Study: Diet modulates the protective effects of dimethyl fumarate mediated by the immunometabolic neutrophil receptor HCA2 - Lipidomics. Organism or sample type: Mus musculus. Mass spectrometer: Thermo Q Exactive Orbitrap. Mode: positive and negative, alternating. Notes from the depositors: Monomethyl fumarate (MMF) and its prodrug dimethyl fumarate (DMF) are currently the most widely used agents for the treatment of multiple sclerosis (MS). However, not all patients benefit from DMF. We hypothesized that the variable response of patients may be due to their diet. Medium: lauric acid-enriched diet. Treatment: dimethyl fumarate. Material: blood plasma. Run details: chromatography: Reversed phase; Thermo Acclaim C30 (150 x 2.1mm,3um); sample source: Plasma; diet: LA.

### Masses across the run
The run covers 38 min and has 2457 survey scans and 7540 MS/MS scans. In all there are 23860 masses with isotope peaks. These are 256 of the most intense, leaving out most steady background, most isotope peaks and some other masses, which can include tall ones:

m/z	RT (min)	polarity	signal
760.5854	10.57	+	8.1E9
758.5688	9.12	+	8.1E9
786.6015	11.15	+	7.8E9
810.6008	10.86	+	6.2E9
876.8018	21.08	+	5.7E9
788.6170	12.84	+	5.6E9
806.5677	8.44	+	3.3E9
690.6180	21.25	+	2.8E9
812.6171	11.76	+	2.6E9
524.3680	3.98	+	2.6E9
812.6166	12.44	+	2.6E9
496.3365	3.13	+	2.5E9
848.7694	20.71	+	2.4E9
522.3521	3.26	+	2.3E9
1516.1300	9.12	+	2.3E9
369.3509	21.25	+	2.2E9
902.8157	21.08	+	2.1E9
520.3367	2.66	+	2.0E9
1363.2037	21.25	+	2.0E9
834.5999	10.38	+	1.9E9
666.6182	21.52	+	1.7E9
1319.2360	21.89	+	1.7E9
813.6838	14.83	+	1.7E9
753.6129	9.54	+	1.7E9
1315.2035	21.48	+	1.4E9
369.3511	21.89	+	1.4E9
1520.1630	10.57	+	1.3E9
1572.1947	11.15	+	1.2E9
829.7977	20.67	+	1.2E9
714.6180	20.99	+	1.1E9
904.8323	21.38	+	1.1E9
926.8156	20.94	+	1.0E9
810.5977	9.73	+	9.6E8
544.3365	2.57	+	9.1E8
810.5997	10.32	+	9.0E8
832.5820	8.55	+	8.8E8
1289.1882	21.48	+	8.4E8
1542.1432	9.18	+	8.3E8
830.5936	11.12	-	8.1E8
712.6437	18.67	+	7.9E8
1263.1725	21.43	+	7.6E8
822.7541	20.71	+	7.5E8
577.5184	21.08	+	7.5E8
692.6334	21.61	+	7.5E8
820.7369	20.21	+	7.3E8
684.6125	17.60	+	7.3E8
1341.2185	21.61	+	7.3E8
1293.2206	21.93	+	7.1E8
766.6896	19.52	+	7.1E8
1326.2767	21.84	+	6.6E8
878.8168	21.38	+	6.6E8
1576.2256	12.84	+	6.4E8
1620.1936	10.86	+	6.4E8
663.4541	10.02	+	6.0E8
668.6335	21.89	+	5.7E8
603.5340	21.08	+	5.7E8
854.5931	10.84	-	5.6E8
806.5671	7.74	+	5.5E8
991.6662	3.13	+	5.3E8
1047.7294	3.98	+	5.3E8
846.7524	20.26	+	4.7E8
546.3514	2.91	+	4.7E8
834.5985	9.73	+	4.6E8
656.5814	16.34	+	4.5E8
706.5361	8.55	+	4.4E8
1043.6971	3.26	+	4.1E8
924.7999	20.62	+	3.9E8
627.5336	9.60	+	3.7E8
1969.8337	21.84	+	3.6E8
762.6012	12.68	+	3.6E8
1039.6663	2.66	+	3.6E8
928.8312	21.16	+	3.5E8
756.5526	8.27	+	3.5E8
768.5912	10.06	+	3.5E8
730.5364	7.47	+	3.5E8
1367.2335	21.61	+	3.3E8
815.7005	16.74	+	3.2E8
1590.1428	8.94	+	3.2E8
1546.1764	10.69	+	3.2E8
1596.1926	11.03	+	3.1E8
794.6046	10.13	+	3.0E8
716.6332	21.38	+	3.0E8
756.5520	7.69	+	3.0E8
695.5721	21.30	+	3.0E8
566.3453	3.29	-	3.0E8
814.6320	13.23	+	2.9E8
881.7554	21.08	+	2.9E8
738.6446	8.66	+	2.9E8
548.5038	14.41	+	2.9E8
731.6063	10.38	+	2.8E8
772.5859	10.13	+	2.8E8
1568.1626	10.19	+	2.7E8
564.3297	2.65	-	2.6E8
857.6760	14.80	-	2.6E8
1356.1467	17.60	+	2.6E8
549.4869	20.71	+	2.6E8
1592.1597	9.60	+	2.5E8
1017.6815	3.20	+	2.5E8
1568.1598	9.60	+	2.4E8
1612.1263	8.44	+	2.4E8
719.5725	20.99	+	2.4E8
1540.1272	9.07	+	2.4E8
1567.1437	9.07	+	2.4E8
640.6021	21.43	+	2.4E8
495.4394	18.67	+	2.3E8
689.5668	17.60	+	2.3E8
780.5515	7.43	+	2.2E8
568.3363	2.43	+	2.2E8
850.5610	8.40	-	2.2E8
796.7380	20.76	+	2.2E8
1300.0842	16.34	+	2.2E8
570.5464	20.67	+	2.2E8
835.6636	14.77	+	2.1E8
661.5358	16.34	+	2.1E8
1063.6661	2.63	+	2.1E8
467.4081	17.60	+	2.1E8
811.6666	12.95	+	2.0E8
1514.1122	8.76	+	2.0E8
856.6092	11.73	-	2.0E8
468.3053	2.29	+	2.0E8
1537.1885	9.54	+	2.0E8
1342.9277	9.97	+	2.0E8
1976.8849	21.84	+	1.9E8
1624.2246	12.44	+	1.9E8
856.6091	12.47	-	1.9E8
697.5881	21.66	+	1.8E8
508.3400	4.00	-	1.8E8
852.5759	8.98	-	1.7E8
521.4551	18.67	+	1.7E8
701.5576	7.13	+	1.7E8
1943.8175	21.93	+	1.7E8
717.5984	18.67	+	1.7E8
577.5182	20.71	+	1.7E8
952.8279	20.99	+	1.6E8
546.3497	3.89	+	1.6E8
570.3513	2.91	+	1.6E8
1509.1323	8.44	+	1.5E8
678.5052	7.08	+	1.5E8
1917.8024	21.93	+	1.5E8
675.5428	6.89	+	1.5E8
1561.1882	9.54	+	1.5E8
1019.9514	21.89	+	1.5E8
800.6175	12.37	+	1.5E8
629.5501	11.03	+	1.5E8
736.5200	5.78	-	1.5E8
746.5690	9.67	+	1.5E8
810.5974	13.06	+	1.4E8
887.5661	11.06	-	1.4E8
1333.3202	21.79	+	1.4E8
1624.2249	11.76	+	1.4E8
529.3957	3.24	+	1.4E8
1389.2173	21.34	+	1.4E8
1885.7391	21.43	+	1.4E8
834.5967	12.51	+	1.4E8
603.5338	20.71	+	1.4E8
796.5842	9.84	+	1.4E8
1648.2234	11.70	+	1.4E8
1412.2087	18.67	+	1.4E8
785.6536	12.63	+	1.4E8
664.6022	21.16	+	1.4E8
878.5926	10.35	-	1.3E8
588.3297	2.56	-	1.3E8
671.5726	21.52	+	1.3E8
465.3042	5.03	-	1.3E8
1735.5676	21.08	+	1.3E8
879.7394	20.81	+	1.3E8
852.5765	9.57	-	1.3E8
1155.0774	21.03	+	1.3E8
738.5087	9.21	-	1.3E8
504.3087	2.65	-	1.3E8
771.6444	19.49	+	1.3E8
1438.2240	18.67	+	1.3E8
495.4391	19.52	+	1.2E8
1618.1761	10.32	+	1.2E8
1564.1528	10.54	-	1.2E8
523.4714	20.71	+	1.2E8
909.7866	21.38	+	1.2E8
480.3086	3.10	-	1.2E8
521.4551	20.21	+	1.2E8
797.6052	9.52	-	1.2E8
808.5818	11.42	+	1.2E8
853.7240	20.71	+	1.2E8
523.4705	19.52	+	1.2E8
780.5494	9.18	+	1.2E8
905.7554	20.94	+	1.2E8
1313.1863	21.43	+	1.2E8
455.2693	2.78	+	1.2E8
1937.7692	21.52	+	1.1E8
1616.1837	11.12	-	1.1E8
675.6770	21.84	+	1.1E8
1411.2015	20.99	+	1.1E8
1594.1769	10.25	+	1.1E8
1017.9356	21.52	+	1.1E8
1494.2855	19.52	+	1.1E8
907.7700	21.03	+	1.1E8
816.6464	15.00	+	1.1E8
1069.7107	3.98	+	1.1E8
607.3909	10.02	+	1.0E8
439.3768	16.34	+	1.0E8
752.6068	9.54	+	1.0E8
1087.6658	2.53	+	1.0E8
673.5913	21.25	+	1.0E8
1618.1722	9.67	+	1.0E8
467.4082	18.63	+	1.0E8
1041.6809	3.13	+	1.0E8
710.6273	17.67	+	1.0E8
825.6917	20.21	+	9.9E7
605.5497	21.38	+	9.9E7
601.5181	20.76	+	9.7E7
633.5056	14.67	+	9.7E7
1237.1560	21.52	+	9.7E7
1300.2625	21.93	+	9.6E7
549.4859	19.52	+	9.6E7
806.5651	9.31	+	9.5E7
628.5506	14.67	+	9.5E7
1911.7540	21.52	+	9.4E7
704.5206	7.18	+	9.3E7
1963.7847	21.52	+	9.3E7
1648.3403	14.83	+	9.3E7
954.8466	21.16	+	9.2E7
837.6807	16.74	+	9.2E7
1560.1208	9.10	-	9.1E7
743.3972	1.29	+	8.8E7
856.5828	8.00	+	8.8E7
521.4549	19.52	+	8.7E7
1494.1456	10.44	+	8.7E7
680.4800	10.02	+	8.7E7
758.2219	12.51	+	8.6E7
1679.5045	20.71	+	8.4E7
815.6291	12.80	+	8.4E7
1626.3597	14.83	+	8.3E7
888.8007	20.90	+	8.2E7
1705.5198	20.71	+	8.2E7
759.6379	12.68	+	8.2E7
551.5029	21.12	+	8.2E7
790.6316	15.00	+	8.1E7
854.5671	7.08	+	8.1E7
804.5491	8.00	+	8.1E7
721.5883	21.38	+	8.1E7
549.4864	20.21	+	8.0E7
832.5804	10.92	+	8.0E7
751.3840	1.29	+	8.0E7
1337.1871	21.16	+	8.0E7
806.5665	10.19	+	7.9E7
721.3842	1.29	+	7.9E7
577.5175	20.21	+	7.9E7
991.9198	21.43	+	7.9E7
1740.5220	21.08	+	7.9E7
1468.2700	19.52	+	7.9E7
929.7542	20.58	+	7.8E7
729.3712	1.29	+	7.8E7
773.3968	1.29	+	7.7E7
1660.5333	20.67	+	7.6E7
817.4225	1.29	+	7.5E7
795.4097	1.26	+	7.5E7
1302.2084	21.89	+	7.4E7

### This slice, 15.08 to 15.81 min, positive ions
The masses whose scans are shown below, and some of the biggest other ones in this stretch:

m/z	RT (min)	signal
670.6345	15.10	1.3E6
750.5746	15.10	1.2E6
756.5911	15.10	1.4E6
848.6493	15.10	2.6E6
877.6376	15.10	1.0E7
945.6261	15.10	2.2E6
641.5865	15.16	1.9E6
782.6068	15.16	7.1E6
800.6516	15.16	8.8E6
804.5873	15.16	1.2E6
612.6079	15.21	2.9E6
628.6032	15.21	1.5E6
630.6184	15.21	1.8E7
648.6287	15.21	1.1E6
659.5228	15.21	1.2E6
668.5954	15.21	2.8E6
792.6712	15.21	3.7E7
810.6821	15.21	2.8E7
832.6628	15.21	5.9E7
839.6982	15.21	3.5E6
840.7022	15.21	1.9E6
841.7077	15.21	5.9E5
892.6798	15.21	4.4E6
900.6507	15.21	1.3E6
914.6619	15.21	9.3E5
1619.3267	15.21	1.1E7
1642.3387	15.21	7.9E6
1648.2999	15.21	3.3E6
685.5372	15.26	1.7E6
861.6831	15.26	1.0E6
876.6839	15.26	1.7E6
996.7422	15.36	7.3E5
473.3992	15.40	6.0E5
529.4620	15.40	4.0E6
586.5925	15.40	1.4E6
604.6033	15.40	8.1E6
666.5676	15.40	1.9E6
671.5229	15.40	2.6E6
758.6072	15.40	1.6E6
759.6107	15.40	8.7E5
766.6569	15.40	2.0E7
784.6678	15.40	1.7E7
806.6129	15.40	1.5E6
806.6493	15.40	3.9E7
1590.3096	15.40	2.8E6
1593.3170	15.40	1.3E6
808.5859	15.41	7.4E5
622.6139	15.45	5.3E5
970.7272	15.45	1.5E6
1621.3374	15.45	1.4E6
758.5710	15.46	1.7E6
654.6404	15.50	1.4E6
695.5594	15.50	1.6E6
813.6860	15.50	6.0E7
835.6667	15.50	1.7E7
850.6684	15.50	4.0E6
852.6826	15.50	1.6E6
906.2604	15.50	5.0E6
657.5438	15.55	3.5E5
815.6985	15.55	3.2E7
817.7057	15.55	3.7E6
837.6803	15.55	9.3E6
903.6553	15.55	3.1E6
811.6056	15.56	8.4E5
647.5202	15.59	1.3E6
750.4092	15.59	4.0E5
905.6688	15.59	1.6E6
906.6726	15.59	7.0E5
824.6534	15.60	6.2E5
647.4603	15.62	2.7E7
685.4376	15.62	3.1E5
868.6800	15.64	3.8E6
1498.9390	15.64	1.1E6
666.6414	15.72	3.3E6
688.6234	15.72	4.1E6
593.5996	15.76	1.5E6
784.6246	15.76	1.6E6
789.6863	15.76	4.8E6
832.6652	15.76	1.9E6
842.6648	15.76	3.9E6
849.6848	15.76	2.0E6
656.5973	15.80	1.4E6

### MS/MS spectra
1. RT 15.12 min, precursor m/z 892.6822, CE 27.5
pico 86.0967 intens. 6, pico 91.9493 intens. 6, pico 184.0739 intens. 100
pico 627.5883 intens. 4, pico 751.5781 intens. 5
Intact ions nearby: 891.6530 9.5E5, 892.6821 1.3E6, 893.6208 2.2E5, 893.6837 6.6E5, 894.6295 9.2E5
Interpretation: Lipid PC 44:5 (C52H94NO8P, [M+H]+); chains and positions are not fixed. Confidence 0.92.
Annotated peaks: m/z 627.5883 C39H80O3P+; m/z 184.0739 C5H15NO4P+; m/z 86.0967 C5H12N+

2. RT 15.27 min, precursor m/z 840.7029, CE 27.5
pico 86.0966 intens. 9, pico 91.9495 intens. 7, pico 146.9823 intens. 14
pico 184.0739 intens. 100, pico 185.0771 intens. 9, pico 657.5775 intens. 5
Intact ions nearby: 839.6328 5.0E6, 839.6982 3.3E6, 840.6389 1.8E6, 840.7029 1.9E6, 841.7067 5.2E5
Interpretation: Probably SM 44:3;O2, C49H95N2O6P, as [M+H]+. The selected precursor is its M+1 isotope peak. Confidence 0.79.

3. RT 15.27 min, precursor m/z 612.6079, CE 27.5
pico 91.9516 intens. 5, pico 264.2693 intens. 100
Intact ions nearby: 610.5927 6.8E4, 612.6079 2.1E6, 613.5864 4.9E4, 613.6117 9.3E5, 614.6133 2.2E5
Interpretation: Best ion formula, uncertain: C42H78NO+. Another ion of the same compound would help confirm this. Confidence 0.70.
Annotated peaks: m/z 264.2693 C18H34N+

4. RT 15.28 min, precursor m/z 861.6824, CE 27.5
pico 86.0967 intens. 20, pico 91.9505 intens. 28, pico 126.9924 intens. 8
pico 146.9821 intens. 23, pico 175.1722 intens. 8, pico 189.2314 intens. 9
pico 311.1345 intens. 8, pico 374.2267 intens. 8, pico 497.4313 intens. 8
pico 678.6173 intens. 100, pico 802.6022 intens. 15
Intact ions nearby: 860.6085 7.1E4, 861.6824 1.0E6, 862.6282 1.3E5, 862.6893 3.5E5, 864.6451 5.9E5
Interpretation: Probably SM 44:3;O2, C49H95N2O6P, as [M+Na]+. Another ion of the same compound would help confirm this. Confidence 0.79.
Annotated peaks: m/z 146.9821 C2H5NaO4P+; m/z 86.0967 C5H12N+

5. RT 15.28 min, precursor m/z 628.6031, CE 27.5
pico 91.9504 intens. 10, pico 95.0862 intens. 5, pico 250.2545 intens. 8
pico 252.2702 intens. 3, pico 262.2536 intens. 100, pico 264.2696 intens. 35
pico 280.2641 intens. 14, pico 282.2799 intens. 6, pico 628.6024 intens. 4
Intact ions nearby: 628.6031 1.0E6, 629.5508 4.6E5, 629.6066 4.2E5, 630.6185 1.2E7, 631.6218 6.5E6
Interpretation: Cer 42:3;O2, C42H79NO3, [M+H-H2O]+; ceramide by its class-specific fragments. Sum composition; the individual chains are not resolved.
Annotated peaks: m/z 628.6024 C42H78NO2+ precursor; m/z 282.2799 C18H36NO+; m/z 280.2641 C18H34NO+; m/z 264.2696 C18H34N+; m/z 262.2536 C18H32N+; m/z 250.2545 C17H32N+; m/z 95.0862 C7H11+

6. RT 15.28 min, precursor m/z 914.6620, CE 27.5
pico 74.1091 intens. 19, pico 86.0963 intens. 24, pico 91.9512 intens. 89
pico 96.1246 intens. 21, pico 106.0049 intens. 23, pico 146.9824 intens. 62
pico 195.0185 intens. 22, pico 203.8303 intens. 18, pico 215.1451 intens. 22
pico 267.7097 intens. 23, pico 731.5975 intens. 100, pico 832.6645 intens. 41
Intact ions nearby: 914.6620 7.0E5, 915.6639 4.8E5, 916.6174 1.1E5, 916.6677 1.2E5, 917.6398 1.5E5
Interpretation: Elutes with scan 1, and together they fit one molecule, C52H94NO8P, as [M+H]+ there and [M+Na]+ here. A weak lead: PC 44:5, C52H94NO8P, [M+Na]+. Another ion of the same compound would help confirm this. Confidence 0.64.
Annotated peaks: m/z 215.1451 C15H19O+; m/z 195.0185 C7H9NaO3P+; m/z 146.9824 C2H5NaO4P+; m/z 86.0963 C5H12N+

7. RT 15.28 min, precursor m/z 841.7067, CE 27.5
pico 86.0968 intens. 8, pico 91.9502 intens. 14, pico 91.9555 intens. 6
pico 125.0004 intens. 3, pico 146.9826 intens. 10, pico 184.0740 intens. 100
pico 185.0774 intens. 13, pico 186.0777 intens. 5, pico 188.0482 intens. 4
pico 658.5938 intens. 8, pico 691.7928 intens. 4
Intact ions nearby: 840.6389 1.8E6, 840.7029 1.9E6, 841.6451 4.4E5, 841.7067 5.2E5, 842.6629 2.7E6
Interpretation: Probably SM 44:3;O2, C49H95N2O6P, as [M+H]+. The selected precursor is its M+2 isotope peak. Confidence 0.74.

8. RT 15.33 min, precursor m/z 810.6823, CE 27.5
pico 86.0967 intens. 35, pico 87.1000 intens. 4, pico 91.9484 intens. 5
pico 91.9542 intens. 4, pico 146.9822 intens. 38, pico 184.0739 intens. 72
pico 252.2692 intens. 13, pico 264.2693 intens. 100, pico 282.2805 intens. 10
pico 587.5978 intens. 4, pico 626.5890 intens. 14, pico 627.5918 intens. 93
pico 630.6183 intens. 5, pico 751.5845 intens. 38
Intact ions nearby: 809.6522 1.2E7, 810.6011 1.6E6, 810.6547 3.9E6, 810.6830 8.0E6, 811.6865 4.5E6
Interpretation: HexCer 18:1;O2/24:1, C48H91NO8, [M+H]+; hexosylceramide by its class-specific fragments.
Annotated peaks: m/z 630.6183 C42H80NO2+; m/z 627.5918 C39H79O5+; m/z 282.2805 C18H36NO+; m/z 264.2693 C18H34N+; m/z 252.2692 C17H34N+

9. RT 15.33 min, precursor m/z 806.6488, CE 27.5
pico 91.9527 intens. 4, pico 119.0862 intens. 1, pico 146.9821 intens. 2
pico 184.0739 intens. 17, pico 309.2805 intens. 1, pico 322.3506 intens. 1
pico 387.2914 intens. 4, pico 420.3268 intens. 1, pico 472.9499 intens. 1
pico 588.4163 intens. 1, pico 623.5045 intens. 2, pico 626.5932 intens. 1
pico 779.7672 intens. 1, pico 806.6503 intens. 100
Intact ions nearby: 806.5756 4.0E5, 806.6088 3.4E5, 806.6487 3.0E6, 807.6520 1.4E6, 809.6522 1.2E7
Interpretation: Best ion formula, uncertain: C48H89NO6P+. Another ion of the same compound would help confirm this. Confidence 0.51.
Annotated peaks: m/z 806.6503 C48H89NO6P+ precursor; m/z 387.2914 C25H39O3+; m/z 322.3506 C22H44N+; m/z 309.2805 C20H37O2+; m/z 184.0739 C5H15NO4P+; m/z 119.0862 C9H11+

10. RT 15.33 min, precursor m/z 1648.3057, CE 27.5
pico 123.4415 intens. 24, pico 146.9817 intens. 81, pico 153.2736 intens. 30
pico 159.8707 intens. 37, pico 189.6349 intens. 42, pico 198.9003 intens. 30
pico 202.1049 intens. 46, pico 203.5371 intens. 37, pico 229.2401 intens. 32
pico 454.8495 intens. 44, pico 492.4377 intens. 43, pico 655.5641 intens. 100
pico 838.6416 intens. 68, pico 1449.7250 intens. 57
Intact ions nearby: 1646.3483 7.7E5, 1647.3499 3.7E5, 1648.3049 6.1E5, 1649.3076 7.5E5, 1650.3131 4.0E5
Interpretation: Best ion formula, uncertain: C96H181N2O14P2+. Another ion of the same compound would help confirm this. Much of the strong signal is not assigned to this ion.

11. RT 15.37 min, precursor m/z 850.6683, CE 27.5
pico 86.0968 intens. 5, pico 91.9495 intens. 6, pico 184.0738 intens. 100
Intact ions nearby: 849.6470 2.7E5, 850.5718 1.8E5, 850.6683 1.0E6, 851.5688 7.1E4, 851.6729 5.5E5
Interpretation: Probably PC O-42:5, C50H92NO7P, as [M+H]+. Confidence 0.87.
Annotated peaks: m/z 184.0738 C5H15NO4P+; m/z 86.0968 C5H12N+

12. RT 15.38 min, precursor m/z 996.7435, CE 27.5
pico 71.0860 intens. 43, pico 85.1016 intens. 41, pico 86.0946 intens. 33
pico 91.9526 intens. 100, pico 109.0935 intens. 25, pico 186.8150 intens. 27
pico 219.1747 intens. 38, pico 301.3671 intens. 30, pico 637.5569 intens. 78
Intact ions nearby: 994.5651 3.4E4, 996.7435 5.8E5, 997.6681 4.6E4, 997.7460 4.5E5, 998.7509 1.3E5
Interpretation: By mass alone: 85.1016 C6H13+, 71.0860 C5H11+. No confident formula. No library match.

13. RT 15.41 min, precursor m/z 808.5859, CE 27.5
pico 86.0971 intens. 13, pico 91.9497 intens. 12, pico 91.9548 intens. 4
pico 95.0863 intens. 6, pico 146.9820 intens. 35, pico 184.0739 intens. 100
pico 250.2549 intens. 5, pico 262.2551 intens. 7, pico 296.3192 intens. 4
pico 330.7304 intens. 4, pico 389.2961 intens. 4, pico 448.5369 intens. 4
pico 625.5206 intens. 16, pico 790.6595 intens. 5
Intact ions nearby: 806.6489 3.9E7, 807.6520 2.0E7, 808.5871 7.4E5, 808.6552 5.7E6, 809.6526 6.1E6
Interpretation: Likely formula C46H82NO8P ([M+H]+, ion C46H83NO8P+). Confidence 0.93. Class: Glycerophospholipids. This scan alone may not settle the call. The spectrum may be mixed.
Annotated peaks: m/z 262.2551 C18H32N+; m/z 250.2549 C17H32N+; m/z 184.0739 C5H15NO4P+; m/z 95.0863 C7H11+; m/z 86.0971 C5H12N+

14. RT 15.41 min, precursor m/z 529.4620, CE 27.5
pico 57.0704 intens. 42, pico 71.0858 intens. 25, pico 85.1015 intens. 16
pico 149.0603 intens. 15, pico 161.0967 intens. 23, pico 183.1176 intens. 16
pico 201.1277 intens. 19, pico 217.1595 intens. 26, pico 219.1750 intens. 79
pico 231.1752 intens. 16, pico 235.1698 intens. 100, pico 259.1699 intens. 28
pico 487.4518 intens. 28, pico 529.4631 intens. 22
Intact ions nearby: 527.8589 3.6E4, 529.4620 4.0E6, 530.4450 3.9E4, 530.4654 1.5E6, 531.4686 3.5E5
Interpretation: Best ion formula, uncertain: C35H61O3+. Confidence 0.69.
Annotated peaks: m/z 529.4631 C35H61O3+ precursor; m/z 487.4518 C33H59O2+ loss of C2H2O; m/z 259.1699 C17H23O2+; m/z 235.1698 C15H23O2+; m/z 231.1752 C16H23O+; m/z 219.1750 C15H23O+; m/z 217.1595 C15H21O+; m/z 201.1277 C14H17O+; m/z 183.1176 C14H15+; m/z 161.0967 C11H13O+; m/z 149.0603 C9H9O2+; m/z 85.1015 C6H13+; m/z 71.0858 C5H11+; m/z 57.0704 C4H9+

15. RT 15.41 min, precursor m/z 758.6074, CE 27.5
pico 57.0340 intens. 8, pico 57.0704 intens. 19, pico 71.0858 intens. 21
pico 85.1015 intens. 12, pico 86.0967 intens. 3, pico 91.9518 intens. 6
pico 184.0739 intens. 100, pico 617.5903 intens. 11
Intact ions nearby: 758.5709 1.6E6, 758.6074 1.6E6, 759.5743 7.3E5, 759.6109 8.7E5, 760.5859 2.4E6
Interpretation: Best ion formula, uncertain: C43H85NO7P+. Confidence 0.69. Class: Glycerophospholipids. Another ion of the same compound would help confirm this. The spectrum may be mixed.
Annotated peaks: m/z 617.5903 C41H77O3+; m/z 184.0739 C5H15NO4P+; m/z 85.1015 C6H13+; m/z 71.0858 C5H11+; m/z 57.0704 C4H9+; m/z 57.0340 C3H5O+

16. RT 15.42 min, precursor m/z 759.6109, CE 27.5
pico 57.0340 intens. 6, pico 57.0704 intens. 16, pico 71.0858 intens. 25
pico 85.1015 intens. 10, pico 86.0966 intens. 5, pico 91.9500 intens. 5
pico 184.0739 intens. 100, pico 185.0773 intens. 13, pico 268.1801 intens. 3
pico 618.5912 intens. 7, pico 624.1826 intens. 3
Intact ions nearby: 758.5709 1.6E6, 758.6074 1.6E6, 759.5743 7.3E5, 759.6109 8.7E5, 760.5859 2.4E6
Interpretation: By mass alone: 86.0966 C5H12N+, 85.1015 C6H13+, 71.0858 C5H11+, 57.0704 C4H9+, 57.0340 C3H5O+. No confident formula. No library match.

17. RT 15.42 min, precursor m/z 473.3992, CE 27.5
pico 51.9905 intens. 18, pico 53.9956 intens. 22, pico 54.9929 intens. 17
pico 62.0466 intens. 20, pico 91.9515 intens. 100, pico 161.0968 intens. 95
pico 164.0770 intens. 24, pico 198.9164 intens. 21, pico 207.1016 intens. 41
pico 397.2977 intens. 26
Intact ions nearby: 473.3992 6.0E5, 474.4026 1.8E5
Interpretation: Best ion formula, uncertain: C31H53O3+. This scan alone may not settle the call. Much of the strong signal is not assigned to this ion.

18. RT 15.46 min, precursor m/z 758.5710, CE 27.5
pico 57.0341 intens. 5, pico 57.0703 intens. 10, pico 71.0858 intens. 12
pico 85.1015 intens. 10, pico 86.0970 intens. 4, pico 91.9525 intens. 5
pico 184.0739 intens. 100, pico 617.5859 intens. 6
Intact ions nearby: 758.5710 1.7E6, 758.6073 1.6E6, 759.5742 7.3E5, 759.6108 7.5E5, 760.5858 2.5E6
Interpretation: Lipid PC 34:2 (C42H80NO8P, [M+H]+); chains and positions are not fixed. Confidence 0.98.
Annotated peaks: m/z 184.0739 C5H15NO4P+; m/z 86.0970 C5H12N+; m/z 85.1015 C6H13+; m/z 71.0858 C5H11+; m/z 57.0703 C4H9+; m/z 57.0341 C3H5O+

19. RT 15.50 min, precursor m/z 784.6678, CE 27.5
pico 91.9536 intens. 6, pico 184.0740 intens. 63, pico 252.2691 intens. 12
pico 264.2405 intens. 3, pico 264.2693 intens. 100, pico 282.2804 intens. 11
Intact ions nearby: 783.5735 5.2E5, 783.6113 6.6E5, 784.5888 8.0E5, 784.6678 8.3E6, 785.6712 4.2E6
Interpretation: Lipid: HexCer 18:1;O2/22:0 (C46H89NO8, [M+H]+).
Annotated peaks: m/z 282.2804 C18H36NO+; m/z 264.2693 C18H34N+; m/z 252.2691 C17H34N+

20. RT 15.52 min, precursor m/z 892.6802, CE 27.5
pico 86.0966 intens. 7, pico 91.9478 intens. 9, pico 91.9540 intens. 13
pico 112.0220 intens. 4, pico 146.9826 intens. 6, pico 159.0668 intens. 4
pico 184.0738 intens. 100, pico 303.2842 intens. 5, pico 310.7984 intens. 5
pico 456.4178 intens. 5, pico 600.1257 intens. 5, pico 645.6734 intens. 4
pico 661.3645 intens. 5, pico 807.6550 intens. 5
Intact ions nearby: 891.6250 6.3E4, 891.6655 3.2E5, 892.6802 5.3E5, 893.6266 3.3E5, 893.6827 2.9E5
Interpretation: Probably PC 44:5, C52H94NO8P, as [M+H]+. Confidence 0.80.
Annotated peaks: m/z 184.0738 C5H15NO4P+; m/z 159.0668 C7H11O4+; m/z 86.0966 C5H12N+

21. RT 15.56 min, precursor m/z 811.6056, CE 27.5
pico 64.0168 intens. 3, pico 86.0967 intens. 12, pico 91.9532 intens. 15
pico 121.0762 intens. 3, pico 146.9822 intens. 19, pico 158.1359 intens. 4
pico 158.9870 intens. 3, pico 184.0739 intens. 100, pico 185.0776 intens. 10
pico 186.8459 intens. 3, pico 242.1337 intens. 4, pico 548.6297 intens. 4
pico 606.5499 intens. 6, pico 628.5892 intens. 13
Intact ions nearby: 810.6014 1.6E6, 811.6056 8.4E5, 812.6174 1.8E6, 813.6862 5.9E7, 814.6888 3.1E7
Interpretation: Probably PC 38:4, C46H84NO8P, as [M+H]+. The selected precursor is its M+1 isotope peak. Confidence 0.86.

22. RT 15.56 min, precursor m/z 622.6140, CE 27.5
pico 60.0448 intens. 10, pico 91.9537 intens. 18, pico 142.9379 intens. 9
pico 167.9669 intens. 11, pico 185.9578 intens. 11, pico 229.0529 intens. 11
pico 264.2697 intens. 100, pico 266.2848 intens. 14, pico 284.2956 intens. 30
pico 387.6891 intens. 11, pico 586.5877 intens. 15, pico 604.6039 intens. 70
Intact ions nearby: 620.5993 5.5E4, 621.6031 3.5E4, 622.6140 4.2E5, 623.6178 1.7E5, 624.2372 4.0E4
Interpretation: Likely formula C40H79NO3 ([M+H]+, ion C40H80NO3+). Confidence 0.96. Class: Sphingolipids.
Annotated peaks: m/z 604.6039 C40H78NO2+ loss of H2O; m/z 284.2956 C18H38NO+; m/z 266.2848 C18H36N+; m/z 264.2697 C18H34N+; m/z 60.0448 C2H6NO+

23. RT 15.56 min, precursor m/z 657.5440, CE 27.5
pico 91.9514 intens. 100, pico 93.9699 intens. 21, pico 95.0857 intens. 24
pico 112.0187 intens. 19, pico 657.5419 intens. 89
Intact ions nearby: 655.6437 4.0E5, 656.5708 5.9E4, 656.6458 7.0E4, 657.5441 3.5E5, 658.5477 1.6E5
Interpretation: Reads as inorganic or metal-containing ion. Confidence 0.65.

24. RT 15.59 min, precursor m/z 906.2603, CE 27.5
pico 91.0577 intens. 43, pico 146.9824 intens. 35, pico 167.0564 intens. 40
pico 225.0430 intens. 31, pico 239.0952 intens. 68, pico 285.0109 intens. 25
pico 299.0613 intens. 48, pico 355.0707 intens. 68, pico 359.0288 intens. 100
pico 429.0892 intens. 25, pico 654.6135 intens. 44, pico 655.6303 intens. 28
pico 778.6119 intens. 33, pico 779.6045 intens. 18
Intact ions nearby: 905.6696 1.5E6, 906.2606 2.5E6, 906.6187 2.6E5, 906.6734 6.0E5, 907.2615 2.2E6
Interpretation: Reads as siloxane background ion. Confidence 0.95.

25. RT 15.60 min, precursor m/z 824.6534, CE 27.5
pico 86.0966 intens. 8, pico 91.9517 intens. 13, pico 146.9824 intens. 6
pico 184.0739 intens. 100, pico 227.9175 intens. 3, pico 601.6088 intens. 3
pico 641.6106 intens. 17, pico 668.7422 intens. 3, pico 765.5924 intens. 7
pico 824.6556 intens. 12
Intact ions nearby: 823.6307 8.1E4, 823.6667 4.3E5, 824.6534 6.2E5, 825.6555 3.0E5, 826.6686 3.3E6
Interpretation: Likely formula C48H90NO7P ([M+H]+, ion C48H91NO7P+). Confidence 0.80. Class: Glycerophospholipids.
Annotated peaks: m/z 824.6556 C48H91NO7P+ precursor; m/z 184.0739 C5H15NO4P+; m/z 86.0966 C5H12N+

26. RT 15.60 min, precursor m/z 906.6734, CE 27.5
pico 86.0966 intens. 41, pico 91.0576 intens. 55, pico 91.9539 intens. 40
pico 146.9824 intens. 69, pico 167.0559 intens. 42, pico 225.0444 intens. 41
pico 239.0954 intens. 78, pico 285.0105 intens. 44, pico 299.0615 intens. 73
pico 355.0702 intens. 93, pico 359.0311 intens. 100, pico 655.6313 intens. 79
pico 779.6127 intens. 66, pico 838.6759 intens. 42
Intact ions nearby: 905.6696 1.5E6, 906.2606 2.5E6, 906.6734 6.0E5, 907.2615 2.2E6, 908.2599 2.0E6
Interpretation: Reads as siloxane background ion. Confidence 0.95. The spectrum may be mixed.

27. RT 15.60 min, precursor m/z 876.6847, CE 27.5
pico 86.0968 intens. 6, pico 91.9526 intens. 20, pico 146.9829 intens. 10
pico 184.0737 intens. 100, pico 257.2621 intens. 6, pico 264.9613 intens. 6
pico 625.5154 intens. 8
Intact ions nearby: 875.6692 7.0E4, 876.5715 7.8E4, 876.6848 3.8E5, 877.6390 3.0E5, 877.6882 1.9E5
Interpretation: Likely formula C52H94NO7P ([M+H]+, ion C52H95NO7P+). Confidence 0.80. Class: Glycerophospholipids.
Annotated peaks: m/z 184.0737 C5H15NO4P+; m/z 86.0968 C5H12N+

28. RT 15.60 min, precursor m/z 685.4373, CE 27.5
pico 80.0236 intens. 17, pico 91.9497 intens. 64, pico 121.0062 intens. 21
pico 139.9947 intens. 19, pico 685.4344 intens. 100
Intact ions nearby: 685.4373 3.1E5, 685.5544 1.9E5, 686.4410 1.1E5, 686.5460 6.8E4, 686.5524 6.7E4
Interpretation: The ion is C42H63NaO4P+. Another ion of the same compound would help confirm this.

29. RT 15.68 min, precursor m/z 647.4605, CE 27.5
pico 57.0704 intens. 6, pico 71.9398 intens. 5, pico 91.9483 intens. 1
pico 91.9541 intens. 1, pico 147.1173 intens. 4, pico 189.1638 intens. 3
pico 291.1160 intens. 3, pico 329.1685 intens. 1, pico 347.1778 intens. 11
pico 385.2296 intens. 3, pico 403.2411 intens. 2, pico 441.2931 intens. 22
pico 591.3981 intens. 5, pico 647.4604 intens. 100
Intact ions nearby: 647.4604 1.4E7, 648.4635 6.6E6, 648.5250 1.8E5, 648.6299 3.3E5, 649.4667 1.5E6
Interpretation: Tentatively Irgafos 168, CC(C)(C)c1ccc(OP(Oc2ccc(C(C)(C)C)cc2C(C)(C)C)Oc2ccc(C(C)(C)C)cc2C(C)(C)C)c(C(C)(C)C)c1 (C42H63O3P, [M+H]+). Confidence 0.59. Class: Benzene and substituted derivatives.
Annotated peaks: m/z 647.4604 C42H64O3P+ precursor; m/z 591.3981 C38H56O3P+ loss of C4H8; m/z 403.2411 C24H36O3P+; m/z 189.1638 C14H21+; m/z 147.1173 C11H15+; m/z 57.0704 C4H9+
Possible structures for C42H63O3P [M+H]+ (probability): Irgafos 168, CC(C)(C)c1ccc(OP(Oc2ccc(C(C)(C)C)cc2C(C)(C)C)Oc2ccc(C(C)(C)C)cc2C(C)(C)C)c(C(C)(C)C)c1 (59%); tris(3,5-ditert-butylphenyl) phosphite, CC(C)(C)c1cc(OP(Oc2cc(C(C)(C)C)cc(C(C)(C)C)c2)Oc2cc(C(C)(C)C)cc(C(C)(C)C)c2)cc(C(C)(C)C)c1 (7%); something else (34%)

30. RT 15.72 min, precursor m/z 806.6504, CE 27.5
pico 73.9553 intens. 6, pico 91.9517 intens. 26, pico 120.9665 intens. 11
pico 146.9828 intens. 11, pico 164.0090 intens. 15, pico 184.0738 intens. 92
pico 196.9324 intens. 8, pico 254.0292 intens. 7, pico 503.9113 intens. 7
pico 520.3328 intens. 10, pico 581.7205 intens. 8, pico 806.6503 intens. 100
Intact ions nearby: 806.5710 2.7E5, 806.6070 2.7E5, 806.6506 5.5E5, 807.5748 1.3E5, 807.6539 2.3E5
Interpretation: This mass peaks at the same time as that of scan 19, and the two masses fit one molecule, C46H89NO8, as [M+H]+ there and [M+Na]+ here. From this scan alone: Probably PC 37:0, C45H90NO8P, as [M+H]+. The selected precursor is its M+2 isotope peak. Confidence 0.79. The spectrum may be mixed.

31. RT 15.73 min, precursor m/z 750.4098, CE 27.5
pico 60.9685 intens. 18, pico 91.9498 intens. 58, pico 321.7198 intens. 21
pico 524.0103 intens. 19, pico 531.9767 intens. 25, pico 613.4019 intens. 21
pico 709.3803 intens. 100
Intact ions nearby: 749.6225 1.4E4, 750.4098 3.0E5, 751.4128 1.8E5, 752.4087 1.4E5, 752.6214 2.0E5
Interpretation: Tentative formulas, best first: C46H60N3O2S2+, score 0.18. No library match.

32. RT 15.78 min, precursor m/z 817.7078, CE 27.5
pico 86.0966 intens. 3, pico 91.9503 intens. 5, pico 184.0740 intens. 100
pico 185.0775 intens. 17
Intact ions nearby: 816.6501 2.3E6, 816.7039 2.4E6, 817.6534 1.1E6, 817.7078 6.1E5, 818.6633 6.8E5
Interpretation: Likely formula C47H97N2O6P ([M+H]+, ion C47H98N2O6P+). Confidence 0.88. Class: Sphingolipids. The spectrum may be mixed.
Annotated peaks: m/z 184.0740 C5H15NO4P+

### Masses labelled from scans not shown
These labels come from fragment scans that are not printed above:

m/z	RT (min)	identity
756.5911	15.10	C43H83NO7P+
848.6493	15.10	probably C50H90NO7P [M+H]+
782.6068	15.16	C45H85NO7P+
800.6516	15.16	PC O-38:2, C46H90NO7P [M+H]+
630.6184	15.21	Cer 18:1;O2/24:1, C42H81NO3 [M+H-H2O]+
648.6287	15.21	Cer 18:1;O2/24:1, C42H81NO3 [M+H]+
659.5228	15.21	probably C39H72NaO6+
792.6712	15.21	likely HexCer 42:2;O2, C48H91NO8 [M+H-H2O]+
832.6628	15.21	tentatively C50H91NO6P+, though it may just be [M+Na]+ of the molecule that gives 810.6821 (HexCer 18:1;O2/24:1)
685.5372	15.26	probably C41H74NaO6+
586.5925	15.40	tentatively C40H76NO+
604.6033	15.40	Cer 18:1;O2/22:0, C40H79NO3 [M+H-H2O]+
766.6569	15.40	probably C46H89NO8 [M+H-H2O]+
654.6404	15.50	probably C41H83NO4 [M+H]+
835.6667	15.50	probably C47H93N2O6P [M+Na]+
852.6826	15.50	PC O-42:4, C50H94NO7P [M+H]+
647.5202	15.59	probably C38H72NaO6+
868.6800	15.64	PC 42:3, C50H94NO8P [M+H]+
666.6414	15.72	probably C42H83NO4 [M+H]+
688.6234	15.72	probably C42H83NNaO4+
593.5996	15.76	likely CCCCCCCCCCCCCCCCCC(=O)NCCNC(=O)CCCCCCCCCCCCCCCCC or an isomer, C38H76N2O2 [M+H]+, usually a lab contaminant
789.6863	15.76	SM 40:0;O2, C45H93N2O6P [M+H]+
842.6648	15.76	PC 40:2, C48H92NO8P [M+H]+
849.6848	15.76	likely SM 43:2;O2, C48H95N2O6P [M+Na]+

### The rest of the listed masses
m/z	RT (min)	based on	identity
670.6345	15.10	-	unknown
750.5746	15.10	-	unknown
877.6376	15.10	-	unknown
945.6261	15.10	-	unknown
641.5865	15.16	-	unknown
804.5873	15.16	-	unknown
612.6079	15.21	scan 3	tentatively C42H78NO+
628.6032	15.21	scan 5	Cer 42:3;O2, C42H79NO3 [M+H-H2O]+
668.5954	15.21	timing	probably [M+Na]+ of the molecule that gives 628.6032 (Cer 42:3;O2)
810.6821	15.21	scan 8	HexCer 18:1;O2/24:1, C48H91NO8 [M+H]+
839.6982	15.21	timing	probably [M+H]+ of the molecule that gives 861.6831 (likely SM 44:3;O2)
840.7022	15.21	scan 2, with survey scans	probably an isotope peak of 839.6982
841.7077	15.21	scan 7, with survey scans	probably an isotope peak of 839.6982
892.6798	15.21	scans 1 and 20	PC 44:5, C52H94NO8P [M+H]+
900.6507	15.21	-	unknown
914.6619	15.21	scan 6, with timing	probably [M+Na]+ of the molecule that gives 892.6798 (PC 44:5)
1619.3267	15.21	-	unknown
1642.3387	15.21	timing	probably [2M+Na]+ of the molecule that gives 810.6821 (HexCer 18:1;O2/24:1)
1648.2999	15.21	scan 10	tentatively C96H181N2O14P2+ (the spectrum may be mixed)
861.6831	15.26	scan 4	likely SM 44:3;O2, C49H95N2O6P [M+Na]+
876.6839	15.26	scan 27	probably C52H94NO7P [M+H]+
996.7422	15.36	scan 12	unknown
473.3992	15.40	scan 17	tentatively C31H53O3+ (the spectrum may be mixed)
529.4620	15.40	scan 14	tentatively C35H61O3+
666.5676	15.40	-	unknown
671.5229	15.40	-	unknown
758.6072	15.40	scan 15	tentatively C43H85NO7P+ (the spectrum may be mixed)
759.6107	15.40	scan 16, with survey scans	probably an isotope peak of 758.6072
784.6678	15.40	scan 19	HexCer 18:1;O2/22:0, C46H89NO8 [M+H]+
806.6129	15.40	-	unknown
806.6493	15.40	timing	probably [M+Na]+ of the molecule that gives 784.6678 (HexCer 18:1;O2/22:0)
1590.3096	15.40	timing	probably [2M+Na]+ of the molecule that gives 784.6678 (HexCer 18:1;O2/22:0)
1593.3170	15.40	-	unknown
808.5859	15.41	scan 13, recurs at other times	probably C46H82NO8P [M+H]+ (the spectrum may be mixed) (perhaps background, or a peak's tail)
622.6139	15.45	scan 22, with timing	probably [M+H]+ of the molecule that gives 604.6033 (Cer 18:1;O2/22:0)
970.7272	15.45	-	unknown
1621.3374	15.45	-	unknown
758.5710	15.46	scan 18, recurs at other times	PC 34:2, C42H80NO8P [M+H]+ (perhaps background, or a peak's tail)
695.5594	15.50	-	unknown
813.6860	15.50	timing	probably [M+H]+ of the molecule that gives 835.6667 (C47H93N2O6P)
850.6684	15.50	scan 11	likely PC O-42:5, C50H92NO7P [M+H]+
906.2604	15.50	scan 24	probably a siloxane background ion
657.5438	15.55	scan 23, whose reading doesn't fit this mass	unknown
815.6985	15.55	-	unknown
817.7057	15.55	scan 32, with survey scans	probably an isotope peak of 815.6985, and not the ion that its scan alone suggests
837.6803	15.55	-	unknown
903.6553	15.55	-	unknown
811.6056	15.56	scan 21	perhaps an isotope peak of C46H85NO8P+
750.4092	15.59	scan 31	unknown
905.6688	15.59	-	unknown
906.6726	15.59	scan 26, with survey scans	probably an isotope peak of 905.6688
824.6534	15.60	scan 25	probably C48H90NO7P [M+H]+
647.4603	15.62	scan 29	tentatively Irgafos 168, C42H63O3P [M+H]+, usually a lab contaminant
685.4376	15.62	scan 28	probably C42H63NaO4P+
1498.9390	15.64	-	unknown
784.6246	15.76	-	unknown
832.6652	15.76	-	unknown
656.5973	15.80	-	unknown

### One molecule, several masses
- At 15.21 min, 2 masses probably come from one molecule, HexCer 18:1;O2/24:1 (C48H91NO8): 810.6821 [M+H]+ and 1642.3387 [2M+Na]+.
- At 15.21 min, 2 masses probably come from one molecule, PC 44:5 (C52H94NO8P): 892.6798 [M+H]+ and 914.6619 [M+Na]+.
- At 15.21 min, 2 masses probably come from one molecule, Cer 42:3;O2 (C42H79NO3): 628.6032 [M+H-H2O]+ and 668.5954 [M+Na]+.
- At 15.26 min, 2 masses probably come from one molecule, likely SM 44:3;O2 (C49H95N2O6P): 861.6831 [M+Na]+ and 839.6982 [M+H]+.
- At 15.40 min, 3 masses probably come from one molecule, HexCer 18:1;O2/22:0 (C46H89NO8): 784.6678 [M+H]+, 806.6493 [M+Na]+ and 1590.3096 [2M+Na]+.
- At 15.40 min, 2 masses probably come from one molecule, Cer 18:1;O2/22:0 (C40H79NO3): 604.6033 [M+H-H2O]+ and 622.6139 [M+H]+.
- At 15.50 min, 2 masses probably come from one molecule, C47H93N2O6P: 835.6667 [M+Na]+ and 813.6860 [M+H]+.